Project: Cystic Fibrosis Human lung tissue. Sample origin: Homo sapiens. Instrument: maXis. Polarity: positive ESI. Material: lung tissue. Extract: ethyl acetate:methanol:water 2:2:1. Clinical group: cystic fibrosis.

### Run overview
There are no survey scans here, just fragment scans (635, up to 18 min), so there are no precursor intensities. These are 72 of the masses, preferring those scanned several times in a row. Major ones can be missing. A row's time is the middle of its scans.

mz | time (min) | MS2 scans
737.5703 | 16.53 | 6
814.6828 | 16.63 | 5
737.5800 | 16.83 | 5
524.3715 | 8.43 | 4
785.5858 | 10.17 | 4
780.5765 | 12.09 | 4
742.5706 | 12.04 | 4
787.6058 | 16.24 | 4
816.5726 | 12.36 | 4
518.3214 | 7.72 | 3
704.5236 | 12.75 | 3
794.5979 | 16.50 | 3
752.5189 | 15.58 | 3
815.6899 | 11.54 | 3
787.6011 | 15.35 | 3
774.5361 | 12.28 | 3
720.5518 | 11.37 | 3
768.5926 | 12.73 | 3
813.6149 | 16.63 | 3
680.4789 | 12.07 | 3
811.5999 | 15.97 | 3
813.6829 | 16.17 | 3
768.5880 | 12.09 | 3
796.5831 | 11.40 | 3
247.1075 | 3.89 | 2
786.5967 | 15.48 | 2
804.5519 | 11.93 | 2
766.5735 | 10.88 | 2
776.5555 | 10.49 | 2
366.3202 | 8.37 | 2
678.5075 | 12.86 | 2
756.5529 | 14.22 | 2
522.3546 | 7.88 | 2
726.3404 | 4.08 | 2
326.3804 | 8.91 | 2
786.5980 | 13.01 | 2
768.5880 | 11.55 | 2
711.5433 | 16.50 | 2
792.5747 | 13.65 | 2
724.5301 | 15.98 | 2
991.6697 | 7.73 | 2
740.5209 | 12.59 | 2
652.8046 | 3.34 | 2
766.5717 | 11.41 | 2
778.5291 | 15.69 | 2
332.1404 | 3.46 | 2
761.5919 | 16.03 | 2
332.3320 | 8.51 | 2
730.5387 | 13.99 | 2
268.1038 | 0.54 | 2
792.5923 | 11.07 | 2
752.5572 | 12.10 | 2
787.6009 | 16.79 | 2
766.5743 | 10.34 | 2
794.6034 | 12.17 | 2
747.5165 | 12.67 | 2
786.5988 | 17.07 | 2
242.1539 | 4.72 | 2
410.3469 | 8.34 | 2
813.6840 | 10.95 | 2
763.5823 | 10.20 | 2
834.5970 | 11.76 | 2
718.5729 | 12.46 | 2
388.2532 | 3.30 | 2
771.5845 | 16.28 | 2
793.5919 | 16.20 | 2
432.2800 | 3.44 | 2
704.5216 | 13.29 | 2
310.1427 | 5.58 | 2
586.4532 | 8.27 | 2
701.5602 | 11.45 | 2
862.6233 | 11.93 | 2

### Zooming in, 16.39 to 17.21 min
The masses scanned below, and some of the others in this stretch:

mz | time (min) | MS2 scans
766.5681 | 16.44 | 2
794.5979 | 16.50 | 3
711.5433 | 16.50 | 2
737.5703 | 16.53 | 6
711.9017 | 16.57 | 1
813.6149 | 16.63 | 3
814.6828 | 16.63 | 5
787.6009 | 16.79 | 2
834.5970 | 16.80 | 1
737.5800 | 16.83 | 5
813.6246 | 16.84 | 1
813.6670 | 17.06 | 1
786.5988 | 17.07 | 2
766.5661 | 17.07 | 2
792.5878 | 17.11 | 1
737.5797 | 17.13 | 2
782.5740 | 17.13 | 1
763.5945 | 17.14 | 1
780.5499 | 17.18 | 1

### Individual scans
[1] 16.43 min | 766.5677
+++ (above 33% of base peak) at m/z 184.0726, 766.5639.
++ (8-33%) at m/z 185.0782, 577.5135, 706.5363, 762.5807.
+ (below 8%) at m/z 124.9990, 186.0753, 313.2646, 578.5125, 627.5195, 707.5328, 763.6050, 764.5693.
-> Best ion formula, uncertain: C44H81NO7P+. This scan alone may not settle the call. Confidence 0.58.
Assigned peaks:
- m/z 578.5125 C36H68NO4+ (C8H13O3P lost)
- m/z 707.5328 C42H76O6P+ (C2H5NO lost)

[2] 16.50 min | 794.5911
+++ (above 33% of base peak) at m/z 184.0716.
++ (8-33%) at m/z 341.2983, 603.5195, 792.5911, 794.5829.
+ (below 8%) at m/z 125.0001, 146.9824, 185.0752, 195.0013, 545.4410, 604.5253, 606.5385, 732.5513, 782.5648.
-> Best ion formula, uncertain: C42H85NO10P+. Confidence 0.65.
Assigned peaks:
- m/z 545.4410 C31H61O7+
- m/z 603.5195 C35H71O7+ (C7H14NO3P lost)
- m/z 732.5513 C40H79NO8P+ (C2H6O2 lost)
- m/z 794.5829 precursor

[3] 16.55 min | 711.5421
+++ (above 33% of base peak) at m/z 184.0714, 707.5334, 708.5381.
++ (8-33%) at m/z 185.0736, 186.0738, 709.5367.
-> Likely the lipid SM 35:4;O2 (C40H75N2O6P, [M+H]+).

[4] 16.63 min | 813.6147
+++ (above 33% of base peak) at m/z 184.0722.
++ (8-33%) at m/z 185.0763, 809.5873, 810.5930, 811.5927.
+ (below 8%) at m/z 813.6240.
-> Ion C45H86N2O8P+, likely [M+NH4]+ of C45H82NO8P; structure open. Confidence 0.85.

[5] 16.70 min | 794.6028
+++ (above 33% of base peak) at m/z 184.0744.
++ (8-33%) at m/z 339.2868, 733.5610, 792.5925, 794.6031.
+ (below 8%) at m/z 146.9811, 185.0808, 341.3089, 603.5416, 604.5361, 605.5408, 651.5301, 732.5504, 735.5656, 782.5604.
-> Likely the lipid PC O-38:5 (C46H84NO7P, [M+H]+). Confidence 0.73.
Assigned peaks:
- m/z 339.2868 C21H39O3+
- m/z 735.5656 C44H80O6P+ (C2H5NO lost)
- m/z 794.6031 precursor

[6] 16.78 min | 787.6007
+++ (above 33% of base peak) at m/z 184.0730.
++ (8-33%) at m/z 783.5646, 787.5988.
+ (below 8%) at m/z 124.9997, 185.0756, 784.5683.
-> Best ion formula, uncertain: C44H85NO8P+. The selected precursor is its M+1 isotope peak. Confidence 0.67.

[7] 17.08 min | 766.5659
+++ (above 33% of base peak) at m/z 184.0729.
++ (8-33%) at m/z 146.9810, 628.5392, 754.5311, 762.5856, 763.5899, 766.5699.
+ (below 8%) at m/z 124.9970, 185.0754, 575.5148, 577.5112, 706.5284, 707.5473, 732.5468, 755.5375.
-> Best ion formula, uncertain: C44H81NO7P+. Confidence 0.77.
Assigned peaks:
- m/z 628.5392 C37H75NO4P+ (C7H6O3 lost)
- m/z 766.5699 precursor

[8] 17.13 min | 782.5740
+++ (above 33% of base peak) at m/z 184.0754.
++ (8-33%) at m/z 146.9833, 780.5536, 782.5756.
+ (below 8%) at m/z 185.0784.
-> Best ion formula, uncertain: C44H81NO8P+. Confidence 0.70. Likely class: Glycerophospholipids.
Assigned peaks:
- m/z 146.9833 C4H4O4P+
- m/z 782.5756 precursor

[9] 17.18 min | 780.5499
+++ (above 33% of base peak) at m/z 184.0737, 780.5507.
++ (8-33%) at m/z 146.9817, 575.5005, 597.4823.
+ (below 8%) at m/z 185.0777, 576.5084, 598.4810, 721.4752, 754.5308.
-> Best ion formula, uncertain: C42H80NNaO8P+. Confidence 0.62.
Assigned peaks:
- m/z 146.9817 C2H5NaO4P+
- m/z 721.4752 C39H71NaO8P+ (C3H9N lost)
- m/z 780.5507 precursor

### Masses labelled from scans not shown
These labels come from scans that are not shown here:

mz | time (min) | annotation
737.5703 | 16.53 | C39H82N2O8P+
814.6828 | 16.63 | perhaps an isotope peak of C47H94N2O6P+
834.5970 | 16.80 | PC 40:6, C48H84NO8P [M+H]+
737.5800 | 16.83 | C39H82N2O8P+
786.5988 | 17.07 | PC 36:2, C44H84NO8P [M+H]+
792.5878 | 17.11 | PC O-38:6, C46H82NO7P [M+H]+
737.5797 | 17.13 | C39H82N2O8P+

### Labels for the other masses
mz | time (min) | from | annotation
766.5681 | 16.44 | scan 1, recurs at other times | tentatively C44H81NO7P+ (perhaps background, or a peak's tail)
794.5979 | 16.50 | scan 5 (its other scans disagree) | likely PC O-38:5, C46H84NO7P [M+H]+
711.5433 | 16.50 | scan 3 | likely SM 35:4;O2, C40H75N2O6P [M+H]+
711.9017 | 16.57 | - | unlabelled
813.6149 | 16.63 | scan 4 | probably C45H82NO8P [M+NH4]+
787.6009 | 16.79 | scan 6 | perhaps an isotope peak of C44H85NO8P+
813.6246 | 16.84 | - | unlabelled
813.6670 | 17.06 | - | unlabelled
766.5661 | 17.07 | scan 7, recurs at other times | tentatively C44H81NO7P+ (perhaps background, or a peak's tail)
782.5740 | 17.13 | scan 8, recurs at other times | tentatively C44H81NO8P+ (perhaps background, or a peak's tail)
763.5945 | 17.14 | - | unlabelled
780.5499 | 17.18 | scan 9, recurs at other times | tentatively C42H80NNaO8P+ (perhaps background, or a peak's tail)